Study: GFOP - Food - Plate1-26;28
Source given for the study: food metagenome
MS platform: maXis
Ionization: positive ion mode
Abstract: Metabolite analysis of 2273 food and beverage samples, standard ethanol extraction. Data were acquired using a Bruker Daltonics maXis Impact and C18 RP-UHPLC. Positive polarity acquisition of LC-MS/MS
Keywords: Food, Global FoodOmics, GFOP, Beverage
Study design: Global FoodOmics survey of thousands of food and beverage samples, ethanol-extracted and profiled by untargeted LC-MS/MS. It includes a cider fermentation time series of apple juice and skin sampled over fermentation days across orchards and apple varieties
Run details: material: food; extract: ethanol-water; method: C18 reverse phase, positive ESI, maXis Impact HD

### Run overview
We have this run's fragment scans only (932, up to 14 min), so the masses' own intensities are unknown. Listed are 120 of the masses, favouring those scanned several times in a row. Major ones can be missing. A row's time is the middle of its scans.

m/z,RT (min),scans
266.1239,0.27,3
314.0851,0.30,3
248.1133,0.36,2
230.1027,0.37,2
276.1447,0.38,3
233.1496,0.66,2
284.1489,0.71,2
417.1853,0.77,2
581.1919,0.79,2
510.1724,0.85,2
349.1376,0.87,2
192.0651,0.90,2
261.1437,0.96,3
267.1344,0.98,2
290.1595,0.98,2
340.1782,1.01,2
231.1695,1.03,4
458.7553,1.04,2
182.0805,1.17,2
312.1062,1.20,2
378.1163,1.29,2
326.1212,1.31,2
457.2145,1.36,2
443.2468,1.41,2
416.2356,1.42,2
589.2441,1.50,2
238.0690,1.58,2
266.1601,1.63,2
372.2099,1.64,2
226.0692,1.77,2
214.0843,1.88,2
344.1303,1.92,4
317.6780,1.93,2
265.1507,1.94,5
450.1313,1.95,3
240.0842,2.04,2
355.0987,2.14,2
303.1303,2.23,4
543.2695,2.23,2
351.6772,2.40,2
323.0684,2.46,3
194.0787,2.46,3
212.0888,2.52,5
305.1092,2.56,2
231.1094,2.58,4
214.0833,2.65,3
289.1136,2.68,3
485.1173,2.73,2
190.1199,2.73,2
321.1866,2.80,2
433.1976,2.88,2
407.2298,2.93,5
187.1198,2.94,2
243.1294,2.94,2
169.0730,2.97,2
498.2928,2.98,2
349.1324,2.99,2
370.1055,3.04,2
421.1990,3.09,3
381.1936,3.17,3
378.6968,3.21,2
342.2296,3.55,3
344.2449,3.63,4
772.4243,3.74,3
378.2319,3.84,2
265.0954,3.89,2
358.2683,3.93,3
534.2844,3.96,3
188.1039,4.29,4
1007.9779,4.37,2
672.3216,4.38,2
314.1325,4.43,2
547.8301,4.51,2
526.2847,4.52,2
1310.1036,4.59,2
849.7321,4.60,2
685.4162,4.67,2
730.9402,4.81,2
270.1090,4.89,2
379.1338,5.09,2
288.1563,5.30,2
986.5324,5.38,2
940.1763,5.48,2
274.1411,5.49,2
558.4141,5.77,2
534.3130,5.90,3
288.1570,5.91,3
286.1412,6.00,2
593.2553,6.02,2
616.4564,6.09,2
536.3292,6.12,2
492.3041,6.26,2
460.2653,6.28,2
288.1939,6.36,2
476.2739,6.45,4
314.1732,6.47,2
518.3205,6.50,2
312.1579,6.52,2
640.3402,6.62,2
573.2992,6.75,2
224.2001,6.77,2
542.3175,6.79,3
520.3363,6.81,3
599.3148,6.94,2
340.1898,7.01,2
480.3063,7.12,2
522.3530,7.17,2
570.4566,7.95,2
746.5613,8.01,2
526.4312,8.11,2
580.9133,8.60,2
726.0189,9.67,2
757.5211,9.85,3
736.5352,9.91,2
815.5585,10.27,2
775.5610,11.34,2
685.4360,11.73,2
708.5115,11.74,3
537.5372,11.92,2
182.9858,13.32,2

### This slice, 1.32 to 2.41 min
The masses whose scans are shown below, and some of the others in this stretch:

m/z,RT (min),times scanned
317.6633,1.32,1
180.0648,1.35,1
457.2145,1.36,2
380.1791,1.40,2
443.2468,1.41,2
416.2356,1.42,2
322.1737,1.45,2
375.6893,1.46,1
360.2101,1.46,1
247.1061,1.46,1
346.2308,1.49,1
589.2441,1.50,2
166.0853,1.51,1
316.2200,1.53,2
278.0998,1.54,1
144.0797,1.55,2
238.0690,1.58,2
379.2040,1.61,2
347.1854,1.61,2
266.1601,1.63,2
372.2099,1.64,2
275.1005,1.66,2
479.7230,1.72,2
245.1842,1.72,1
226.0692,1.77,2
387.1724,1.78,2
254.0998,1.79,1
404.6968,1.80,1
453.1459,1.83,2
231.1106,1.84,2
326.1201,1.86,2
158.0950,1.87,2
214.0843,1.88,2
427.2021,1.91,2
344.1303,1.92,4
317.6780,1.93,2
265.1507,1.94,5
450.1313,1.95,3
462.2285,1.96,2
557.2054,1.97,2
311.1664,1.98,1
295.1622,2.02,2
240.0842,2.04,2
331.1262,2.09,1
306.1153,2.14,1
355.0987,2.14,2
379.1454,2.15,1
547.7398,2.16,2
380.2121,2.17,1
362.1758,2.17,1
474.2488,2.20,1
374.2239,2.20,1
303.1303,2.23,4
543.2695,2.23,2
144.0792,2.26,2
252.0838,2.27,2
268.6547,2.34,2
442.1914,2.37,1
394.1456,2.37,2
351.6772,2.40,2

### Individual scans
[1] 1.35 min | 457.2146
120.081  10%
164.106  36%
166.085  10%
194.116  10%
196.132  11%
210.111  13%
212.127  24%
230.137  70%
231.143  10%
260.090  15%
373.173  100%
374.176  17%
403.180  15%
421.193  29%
Ion C21H33N2O9+, likely [M+H]+ of C21H32N2O9; structure open. (p = 0.95).
Fragment ions:
  120.081: C8H10N+
  164.106: C10H14NO+
  166.085: C9H12NO2+
  194.116: C11H16NO2+
  196.132: C11H18NO2+
  210.111: C11H16NO3+
  212.127: C11H18NO3+
  230.137: C11H20NO4+
  373.173: C20H25N2O5+
  421.193: C21H29N2O7+ (loss of 2 H2O)

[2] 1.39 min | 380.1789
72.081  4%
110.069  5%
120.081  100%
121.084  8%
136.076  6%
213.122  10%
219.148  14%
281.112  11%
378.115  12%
Tentatively Asp-Val-Phe, CC(C)C(NC(=O)C(N)CC(=O)O)C(=O)NC(Cc1ccccc1)C(=O)O or a related isomer (C18H25N3O6, [M+H]+). (p = 0.52).
Fragment ions:
  72.081: C4H10N+
  120.081: C8H10N+
  136.076: C8H10NO+
  213.122: C10H17N2O3+ (loss of C8H9NO3)
  219.148: C13H19N2O+ (loss of C5H7NO5)
  281.112: C13H17N2O5+ (loss of C5H9NO)

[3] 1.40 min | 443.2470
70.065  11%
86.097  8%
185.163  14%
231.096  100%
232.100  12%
Ion C20H35N4O7+, likely [M+H]+ of C20H34N4O7; structure open. (p = 0.95).
Possible structures for C20H34N4O7 [M+H]+ (probability):
  CCC(C)C(N)C(=O)NC(C(=O)N1CCCC1C(=O)NC(CC(=O)O)C(=O)O)C(C)C (in silico) (0.07)
  CC(C)CC(N)C(=O)NC(C(=O)N1CCCC1C(=O)NC(CC(=O)O)C(=O)O)C(C)C (in silico) (0.06)
  none of these (0.87)
Fragment ions:
  70.065: C4H8N+
  86.097: C5H12N+
  185.163: C10H21N2O+
  231.096: C9H15N2O5+

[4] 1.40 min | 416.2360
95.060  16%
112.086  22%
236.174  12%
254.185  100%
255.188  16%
Ion C19H34N3O7+, likely [M+H]+ of C19H33N3O7; structure open. (p = 0.81).
Fragment ions:
  95.060: C5H7N2+
  112.086: C5H10N3+
  236.174: C13H22N3O+ (loss of C6H12O6)
  254.185: C13H24N3O2+ (loss of C6H10O5)

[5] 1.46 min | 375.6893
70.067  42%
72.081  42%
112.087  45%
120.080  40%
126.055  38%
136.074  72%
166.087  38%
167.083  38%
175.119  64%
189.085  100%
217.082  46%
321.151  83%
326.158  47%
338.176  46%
Fragments with one fitting formula: 72.081 C4H10N+, 70.067 C4H8N+.

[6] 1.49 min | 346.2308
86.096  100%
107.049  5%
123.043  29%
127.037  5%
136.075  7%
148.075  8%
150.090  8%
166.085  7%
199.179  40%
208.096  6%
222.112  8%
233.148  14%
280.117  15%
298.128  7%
Ion C16H32N3O5+, likely [M+H]+ of C16H31N3O5; structure open. (p = 0.91). Likely class: Polypeptides. A better scan would help confirm this.
Fragment ions:
  86.096: C5H12N+
  107.049: C7H7O+
  123.043: C7H7O2+
  136.075: C8H10NO+
  148.075: C9H10NO+
  150.090: C9H12NO+
  166.085: C9H12NO2+
  199.179: C11H23N2O+ (loss of C5H9NO4)
  233.148: C10H21N2O4+ (loss of C6H11NO)

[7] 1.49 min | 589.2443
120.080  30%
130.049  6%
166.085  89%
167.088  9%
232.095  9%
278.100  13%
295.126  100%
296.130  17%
The ion is C28H37N4O10+. (p = 1.00).
Fragment ions:
  120.080: C8H10N+
  130.049: C5H8NO3+
  166.085: C9H12NO2+
  232.095: C13H14NO3+

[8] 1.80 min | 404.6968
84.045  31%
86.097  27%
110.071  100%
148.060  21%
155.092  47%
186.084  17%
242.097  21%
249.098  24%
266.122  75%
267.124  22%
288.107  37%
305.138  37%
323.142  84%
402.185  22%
Fragments with one fitting formula: 86.097 C5H12N+.

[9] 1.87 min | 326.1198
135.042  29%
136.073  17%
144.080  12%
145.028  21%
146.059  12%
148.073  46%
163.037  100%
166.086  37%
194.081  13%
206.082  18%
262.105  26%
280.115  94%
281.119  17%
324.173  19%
Ion C15H20NO7+, likely [M+H]+ of C15H19NO7; structure open. A better scan would help confirm this. (p = 0.85).
Fragment ions:
  144.080: C10H10N+ (loss of C5H10O7)
  145.028: C9H5O2+ (loss of C6H15NO5)
  146.059: C9H8NO+ (loss of C6H12O6)
  163.037: C9H7O3+ (loss of C6H13NO4)
  166.086: C9H12NO2+ (loss of C6H8O5)
  194.081: C10H12NO3+ (loss of C5H8O4)
  206.082: C11H12NO3+ (loss of C4H8O4)
  262.105: C14H16NO4+ (loss of CH2O2 + H2O)
  280.115: C14H18NO5+ (loss of CH2O2)

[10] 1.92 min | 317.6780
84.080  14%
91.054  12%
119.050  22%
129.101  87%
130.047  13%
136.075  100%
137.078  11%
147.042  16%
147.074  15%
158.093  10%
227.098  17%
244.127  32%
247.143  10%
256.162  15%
Fragments with one fitting formula: 84.080 C5H10N+.

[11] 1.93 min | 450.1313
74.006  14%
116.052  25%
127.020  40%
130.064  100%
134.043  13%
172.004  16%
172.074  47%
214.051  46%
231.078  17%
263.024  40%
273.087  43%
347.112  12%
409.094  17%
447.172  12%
Formula candidates: C20H24N3O7S+ 0.16.

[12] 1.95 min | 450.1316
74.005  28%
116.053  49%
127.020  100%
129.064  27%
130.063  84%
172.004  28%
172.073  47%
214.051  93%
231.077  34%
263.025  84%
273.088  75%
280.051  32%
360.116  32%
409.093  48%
Ion C17H28N3O7S2+, likely [M+H]+ of C17H27N3O7S2; structure open. (p = 0.88).
Possible structures for C17H27N3O7S2 [M+H]+ (probability):
  C=CCSCC(NC(=O)CCC(N)C(=O)O)C(=O)NC(C[S+]([O-])CC=C)C(=O)O (in silico) (0.13)
  none of these (0.87)
Fragment ions:
  74.005: C2H4NS+
  116.053: C5H10NS+
  127.020: C6H7OS+
  129.064: C5H9N2O2+
  130.063: C9H8N+
  231.077: C12H11N2O3+
  263.025: C6H15O7S2+ (loss of C11H13N3)

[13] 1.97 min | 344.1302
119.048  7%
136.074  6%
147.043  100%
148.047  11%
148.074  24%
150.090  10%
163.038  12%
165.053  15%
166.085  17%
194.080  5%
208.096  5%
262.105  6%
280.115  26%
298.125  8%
Ion C15H22NO8+, likely [M+H]+ of C15H21NO8; structure open. A better scan would help confirm this. (p = 0.88).
Possible structures for C15H21NO8 [M+H]+ (probability):
  N-(1-deoxy-fructopyranos-1-yl)-tyrosine betaine, O=C(O)C(Cc1ccc(O)cc1)NCC1(O)OCC(O)C(O)C1O (0.13)
  O=C(O)C(Cc1ccc(O)cc1)NCC(=O)C(O)C(O)C(O)CO (0.09)
  none of these (0.78)
Fragment ions:
  119.048: C8H7O+
  136.074: C8H10NO+
  147.043: C9H7O2+ (loss of C6H15NO6)
  148.074: C9H10NO+ (loss of C6H12O7)
  150.090: C9H12NO+ (loss of C6H10O7)
  163.038: C9H7O3+ (loss of C6H15NO5)
  165.053: C9H9O3+ (loss of C6H13NO5)
  166.085: C9H12NO2+ (loss of C6H10O6)
  194.080: C10H12NO3+ (loss of C5H10O5)
  208.096: C11H14NO3+ (loss of C4H8O5)
  262.105: C14H16NO4+

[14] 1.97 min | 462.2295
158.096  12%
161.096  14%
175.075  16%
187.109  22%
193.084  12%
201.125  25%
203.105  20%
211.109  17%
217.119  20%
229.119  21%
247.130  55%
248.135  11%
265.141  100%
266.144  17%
Tentatively dihydrophaseic acid 4-O-glucoside, CC(C=CC1(O)C2(C)COC1(C)CC(OC1OC(CO)C(O)C(O)C1O)C2)=CC(=O)O or a related isomer (C21H32O10, [M+NH4]+). (p = 0.66).
Possible structures for C21H32O10 [M+NH4]+ (probability):
  dihydrophaseic acid 4-O-glucoside, CC(C=CC1(O)C2(C)COC1(C)CC(OC1OC(CO)C(O)C(O)C1O)C2)=CC(=O)O (0.42)
  CC1C2(OC3OC(CO)C(O)C(O)C3O)CC34CC(=O)OC3(CC(O)C4C)C1(C)CO2 (0.11)
  none of these (0.47)
Fragment ions:
  158.096: C11H12N+
  161.096: C11H13O+
  175.075: C11H11O2+
  193.084: C11H13O3+
  201.125: C14H17O+
  203.105: C13H15O2+
  247.130: C15H19O3+
  265.141: C15H21O4+ (loss of C6H15NO6)

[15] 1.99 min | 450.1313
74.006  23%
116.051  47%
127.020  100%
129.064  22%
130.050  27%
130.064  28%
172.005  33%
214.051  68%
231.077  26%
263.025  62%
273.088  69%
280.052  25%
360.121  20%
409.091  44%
Ion C17H28N3O7S2+, likely [M+H]+ of C17H27N3O7S2; structure open. (p = 0.89).
Possible structures for C17H27N3O7S2 [M+H]+ (probability):
  C=CCSCC(NC(=O)CCC(N)C(=O)O)C(=O)NC(C[S+]([O-])CC=C)C(=O)O (in silico) (0.13)
  none of these (0.87)
Fragment ions:
  74.006: C2H4NS+
  116.051: C5H10NS+
  127.020: C6H7OS+
  130.050: C5H8NO3+
  130.064: C9H8N+
  172.005: C6H6NO3S+
  263.025: C6H15O7S2+ (loss of C11H13N3)

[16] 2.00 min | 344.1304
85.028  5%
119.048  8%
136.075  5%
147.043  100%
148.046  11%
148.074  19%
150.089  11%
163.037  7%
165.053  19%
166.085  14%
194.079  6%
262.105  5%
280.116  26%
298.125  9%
Best ion formula, uncertain: C15H22NO8+. (p = 0.80).
Fragment ions:
  85.028: C4H5O2+
  119.048: C8H7O+
  147.043: C9H7O2+ (loss of C6H15NO6)
  165.053: C9H9O3+ (loss of C6H13NO5)
  166.085: C9H12NO2+ (loss of C6H10O6)
  194.079: C10H12NO3+ (loss of C5H10O5)
  280.116: C14H18NO5+ (loss of CH2O2 + H2O)
  298.125: C14H20NO6+ (loss of CH2O2)

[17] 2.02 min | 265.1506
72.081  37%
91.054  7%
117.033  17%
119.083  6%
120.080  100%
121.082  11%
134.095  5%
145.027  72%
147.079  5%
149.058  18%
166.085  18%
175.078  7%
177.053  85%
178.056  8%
Tentatively Phenamide, CC(C)(N)CC(=O)NC(Cc1ccccc1)C(=O)O or a related isomer (C14H20N2O3, [M+H]+). A better scan would help confirm this. (p = 0.50).
Fragment ions:
  72.081: C4H10N+ (loss of C10H11NO3)
  91.054: C7H7+ (loss of C7H14N2O3)
  117.033: C8H5O+ (loss of C6H16N2O2)
  120.080: C8H10N+ (loss of C6H11NO3)
  134.095: C9H12N+ (loss of C5H9NO3)
  145.027: C9H5O2+
  147.079: C10H11O+ (loss of C4H10N2O2)
  149.058: C9H9O2+ (loss of C5H12N2O)
  166.085: C9H12NO2+ (loss of C5H9NO)
  177.053: C10H9O3+ (loss of C4H12N2)

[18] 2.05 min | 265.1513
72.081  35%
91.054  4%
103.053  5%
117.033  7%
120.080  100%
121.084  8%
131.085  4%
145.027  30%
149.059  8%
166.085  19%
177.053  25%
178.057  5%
Ion C14H21N2O3+, likely [M+H]+ of C14H20N2O3; structure open. (p = 0.94).
Possible structures for C14H20N2O3 [M+H]+ (probability):
  Valylphenylalanine, CC(C)C(N)C(=O)NC(Cc1ccccc1)C(=O)O (0.10)
  none of these (0.90)
Fragment ions:
  72.081: C4H10N+ (loss of C10H11NO3)
  91.054: C7H7+ (loss of C7H14N2O3)
  103.053: C8H7+ (loss of C6H14N2O3)
  117.033: C8H5O+ (loss of C6H16N2O2)
  120.080: C8H10N+ (loss of C6H11NO3)
  131.085: C10H11+ (loss of C4H10N2O3)
  145.027: C9H5O2+
  149.059: C9H9O2+ (loss of C5H12N2O)
  166.085: C9H12NO2+ (loss of C5H9NO)
  177.053: C10H9O3+ (loss of C4H12N2)

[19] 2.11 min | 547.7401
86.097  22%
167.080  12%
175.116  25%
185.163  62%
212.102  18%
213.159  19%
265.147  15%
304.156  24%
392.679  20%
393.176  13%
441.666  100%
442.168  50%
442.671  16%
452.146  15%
Fragments with one fitting formula: 86.097 C5H12N+.

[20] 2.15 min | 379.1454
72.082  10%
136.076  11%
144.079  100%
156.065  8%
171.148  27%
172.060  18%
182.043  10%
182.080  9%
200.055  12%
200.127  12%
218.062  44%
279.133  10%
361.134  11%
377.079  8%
Neutral losses: H2O to 361.134. Fragments with one fitting formula: 72.082 C4H10N+. Formula candidates: C16H24N2NaO7+ 0.19.

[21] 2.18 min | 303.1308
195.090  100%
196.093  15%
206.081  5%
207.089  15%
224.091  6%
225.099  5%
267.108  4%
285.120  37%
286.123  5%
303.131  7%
[M+H]+ of C16H18N2O4; best candidate, uncertain: Aspergillspin B, OCC(O)C(O)CC(O)c1nccc2c1[nH]c1ccccc12. (p = 0.63).
Possible structures for C16H18N2O4 [M+H]+ (probability):
  Aspergillspin B, OCC(O)C(O)CC(O)c1nccc2c1[nH]c1ccccc12 (0.63)
  none of these (0.37)
Fragment ions:
  195.090: C13H11N2+ (loss of C3H8O4)
  206.081: C11H12NO3+ (loss of C5H7NO)
  207.089: C14H11N2+
  224.091: C11H14NO4+ (loss of C5H5N)
  285.120: C16H17N2O3+ (loss of H2O)
  303.131: C16H19N2O4+ (precursor)

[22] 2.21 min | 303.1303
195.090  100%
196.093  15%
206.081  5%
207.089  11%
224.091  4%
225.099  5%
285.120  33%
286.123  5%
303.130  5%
[M+H]+ of C16H18N2O4; best candidate, uncertain: Aspergillspin B, OCC(O)C(O)CC(O)c1nccc2c1[nH]c1ccccc12. (p = 0.63).
Possible structures for C16H18N2O4 [M+H]+ (probability):
  Aspergillspin B, OCC(O)C(O)CC(O)c1nccc2c1[nH]c1ccccc12 (0.63)
  none of these (0.37)
Fragment ions:
  195.090: C13H11N2+ (loss of C3H8O4)
  206.081: C11H12NO3+ (loss of C5H7NO)
  224.091: C11H14NO4+ (loss of C5H5N)
  285.120: C16H17N2O3+ (loss of H2O)

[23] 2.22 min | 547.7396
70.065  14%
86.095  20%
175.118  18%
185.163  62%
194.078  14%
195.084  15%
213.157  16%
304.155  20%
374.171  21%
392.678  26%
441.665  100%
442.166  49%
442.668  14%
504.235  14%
Fragments with one fitting formula: 86.095 C5H12N+, 70.065 C4H8N+.

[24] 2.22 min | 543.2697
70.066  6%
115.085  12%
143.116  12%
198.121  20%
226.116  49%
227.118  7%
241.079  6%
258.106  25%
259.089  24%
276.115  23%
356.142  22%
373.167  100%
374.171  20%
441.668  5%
Best ion formula, uncertain: C23H39N6O9+. (p = 0.70).
Fragment ions:
  70.066: C4H8N+
  115.085: C5H11N2O+

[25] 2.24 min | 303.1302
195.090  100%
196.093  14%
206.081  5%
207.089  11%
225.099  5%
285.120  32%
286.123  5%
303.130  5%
[M+H]+ of C16H18N2O4; best candidate, uncertain: Aspergillspin B, OCC(O)C(O)CC(O)c1nccc2c1[nH]c1ccccc12. (p = 0.63).
Possible structures for C16H18N2O4 [M+H]+ (probability):
  Aspergillspin B, OCC(O)C(O)CC(O)c1nccc2c1[nH]c1ccccc12 (0.63)
  none of these (0.37)
Fragment ions:
  195.090: C13H11N2+ (loss of C3H8O4)
  206.081: C11H12NO3+ (loss of C5H7NO)
  207.089: C14H11N2+
  285.120: C16H17N2O3+ (loss of H2O)
  303.130: C16H19N2O4+ (precursor)

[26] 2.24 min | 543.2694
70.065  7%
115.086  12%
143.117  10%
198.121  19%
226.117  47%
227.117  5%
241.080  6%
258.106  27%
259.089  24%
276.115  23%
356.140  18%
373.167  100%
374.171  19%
Ion C23H39N6O9+, likely [M+H]+ of C23H38N6O9; structure open. (p = 0.70).
Fragment ions:
  70.065: C4H8N+
  115.086: C5H11N2O+
  143.117: C7H15N2O+
  356.140: C10H22N5O9+ (loss of C13H17N)

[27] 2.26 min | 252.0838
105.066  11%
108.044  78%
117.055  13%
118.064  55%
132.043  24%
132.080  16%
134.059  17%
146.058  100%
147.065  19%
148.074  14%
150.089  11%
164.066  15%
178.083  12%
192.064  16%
Ion C12H14NO5+, likely [M+H]+ of C12H13NO5; structure open. (p = 0.82).
Fragment ions:
  108.044: C6H6NO+ (loss of C6H8O4)
  117.055: C5H9O3+ (loss of C7H5NO2)
  118.064: C8H8N+ (loss of C4H6O5)
  132.043: C8H6NO+ (loss of C4H8O4)
  132.080: C9H10N+ (loss of C3H4O5)
  134.059: C8H8NO+ (loss of C4H6O4)
  147.065: C6H11O4+ (loss of C6H3NO)
  148.074: C9H10NO+ (loss of C3H4O4)
  192.064: C10H10NO3+ (loss of C2H4O2)

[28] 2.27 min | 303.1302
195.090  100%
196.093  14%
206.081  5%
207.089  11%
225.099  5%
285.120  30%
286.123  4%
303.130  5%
[M+H]+ of C16H18N2O4; best candidate, uncertain: Aspergillspin B, OCC(O)C(O)CC(O)c1nccc2c1[nH]c1ccccc12. (p = 0.63).
Possible structures for C16H18N2O4 [M+H]+ (probability):
  Aspergillspin B, OCC(O)C(O)CC(O)c1nccc2c1[nH]c1ccccc12 (0.63)
  none of these (0.37)
Fragment ions:
  195.090: C13H11N2+ (loss of C3H8O4)
  206.081: C11H12NO3+ (loss of C5H7NO)
  285.120: C16H17N2O3+ (loss of H2O)
  303.130: C16H19N2O4+ (precursor)

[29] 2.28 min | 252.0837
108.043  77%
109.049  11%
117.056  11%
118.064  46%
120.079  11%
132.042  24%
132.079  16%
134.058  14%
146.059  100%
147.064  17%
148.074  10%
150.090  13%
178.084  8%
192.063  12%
Ion C12H14NO5+, likely [M+H]+ of C12H13NO5; structure open. (p = 0.82).
Fragment ions:
  108.043: C6H6NO+ (loss of C6H8O4)
  117.056: C5H9O3+ (loss of C7H5NO2)
  118.064: C8H8N+ (loss of C4H6O5)
  120.079: C8H10N+ (loss of C4H4O5)
  132.042: C8H6NO+ (loss of C4H8O4)
  146.059: C9H8NO+ (loss of C3H6O4)
  148.074: C9H10NO+ (loss of C3H4O4)
  150.090: C9H12NO+ (loss of C3H2O4)

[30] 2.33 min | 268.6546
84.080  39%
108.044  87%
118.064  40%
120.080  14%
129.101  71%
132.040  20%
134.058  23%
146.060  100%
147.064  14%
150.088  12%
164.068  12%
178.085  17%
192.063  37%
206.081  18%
No confident match or formula.

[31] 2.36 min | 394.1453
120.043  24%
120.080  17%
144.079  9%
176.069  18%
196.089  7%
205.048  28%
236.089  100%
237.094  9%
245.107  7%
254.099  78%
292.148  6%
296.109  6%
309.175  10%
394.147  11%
Best ion formula, uncertain: C19H24NO8+. (p = 0.50).
Fragment ions:
  120.043: C7H6NO+
  120.080: C8H10N+
  144.079: C10H10N+
  176.069: C10H10NO2+
  205.048: C11H9O4+ (loss of C8H15NO4)
  394.147: C19H24NO8+ (precursor)

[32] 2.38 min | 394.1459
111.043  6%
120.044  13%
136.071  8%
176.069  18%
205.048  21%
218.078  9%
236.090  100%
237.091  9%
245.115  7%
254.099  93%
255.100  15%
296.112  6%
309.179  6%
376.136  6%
Best ion formula, uncertain: C19H24NO8+. (p = 0.50).
Fragment ions:
  111.043: C6H7O2+
  120.044: C7H6NO+
  176.069: C10H10NO2+
  205.048: C11H9O4+ (loss of C8H15NO4)
  236.090: C12H14NO4+ (loss of C7H10O4)
  245.115: C15H17O3+ (loss of C4H7NO5)
  296.112: C14H18NO6+ (loss of C5H6O2)
  376.136: C19H22NO7+ (loss of H2O)

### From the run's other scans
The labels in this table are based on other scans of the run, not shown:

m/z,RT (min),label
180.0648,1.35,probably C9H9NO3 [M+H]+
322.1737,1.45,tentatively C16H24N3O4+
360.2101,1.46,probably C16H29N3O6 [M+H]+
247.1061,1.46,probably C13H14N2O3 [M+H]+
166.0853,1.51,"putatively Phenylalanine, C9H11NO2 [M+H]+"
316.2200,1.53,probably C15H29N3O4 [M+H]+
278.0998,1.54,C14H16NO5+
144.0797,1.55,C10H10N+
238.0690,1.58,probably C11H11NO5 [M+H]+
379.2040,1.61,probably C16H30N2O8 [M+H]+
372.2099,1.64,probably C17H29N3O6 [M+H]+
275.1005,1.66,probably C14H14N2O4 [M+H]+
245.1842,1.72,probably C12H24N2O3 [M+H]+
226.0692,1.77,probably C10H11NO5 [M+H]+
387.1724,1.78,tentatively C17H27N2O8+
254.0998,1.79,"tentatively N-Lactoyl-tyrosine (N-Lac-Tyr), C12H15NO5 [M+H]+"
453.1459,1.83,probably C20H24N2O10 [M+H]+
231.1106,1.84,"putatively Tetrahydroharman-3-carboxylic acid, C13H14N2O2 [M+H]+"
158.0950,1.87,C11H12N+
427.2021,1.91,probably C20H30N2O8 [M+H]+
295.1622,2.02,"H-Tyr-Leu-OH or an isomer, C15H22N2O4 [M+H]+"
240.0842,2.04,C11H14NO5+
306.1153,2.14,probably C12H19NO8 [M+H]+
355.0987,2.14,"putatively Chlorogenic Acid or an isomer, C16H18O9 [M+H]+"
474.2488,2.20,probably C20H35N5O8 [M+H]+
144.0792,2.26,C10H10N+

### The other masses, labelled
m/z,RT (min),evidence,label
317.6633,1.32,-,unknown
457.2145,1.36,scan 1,probably C21H32N2O9 [M+H]+
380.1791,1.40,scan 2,"tentatively Asp-Val-Phe or an isomer, C18H25N3O6 [M+H]+"
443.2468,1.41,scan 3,probably C20H34N4O7 [M+H]+
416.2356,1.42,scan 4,probably C19H33N3O7 [M+H]+
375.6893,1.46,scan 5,unknown
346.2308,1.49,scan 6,probably C16H31N3O5 [M+H]+
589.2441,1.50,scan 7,C28H37N4O10+
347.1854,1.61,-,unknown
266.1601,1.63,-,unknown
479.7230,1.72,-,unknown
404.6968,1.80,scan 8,unknown
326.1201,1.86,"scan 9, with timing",probably [M+H-H2O]+ of the molecule that gives 344.1303 (C15H21NO8)
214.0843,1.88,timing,probably [M+H-NH3]+ of the molecule that gives 231.1106 (putatively Tetrahydroharman-3-carboxylic acid)
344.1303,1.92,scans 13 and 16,probably C15H21NO8 [M+H]+
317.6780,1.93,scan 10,unknown
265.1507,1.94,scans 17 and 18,"tentatively Phenamide or an isomer, C14H20N2O3 [M+H]+"
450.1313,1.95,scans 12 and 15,probably C17H27N3O7S2 [M+H]+
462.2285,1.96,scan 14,"tentatively dihydrophaseic acid 4-O-glucoside or an isomer, C21H32O10 [M+NH4]+"
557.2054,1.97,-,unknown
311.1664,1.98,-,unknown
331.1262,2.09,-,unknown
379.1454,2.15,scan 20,unknown
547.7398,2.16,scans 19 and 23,unknown
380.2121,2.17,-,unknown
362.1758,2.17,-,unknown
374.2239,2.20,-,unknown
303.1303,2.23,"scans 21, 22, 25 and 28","tentatively Aspergillspin B, C16H18N2O4 [M+H]+"
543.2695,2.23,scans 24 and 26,probably C23H38N6O9 [M+H]+
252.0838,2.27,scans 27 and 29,probably C12H13NO5 [M+H]+
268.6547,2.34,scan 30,unknown
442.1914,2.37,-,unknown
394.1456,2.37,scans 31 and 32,tentatively C19H24NO8+
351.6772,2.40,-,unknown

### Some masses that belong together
- At 1.84 min, 2 masses probably come from one molecule, putatively Tetrahydroharman-3-carboxylic acid (C13H14N2O2): 231.1106 [M+H]+ and 214.0843 [M+H-NH3]+.
- At 1.92 min, 2 masses probably come from one molecule, C15H21NO8: 344.1303 [M+H]+ and 326.1201 [M+H-H2O]+.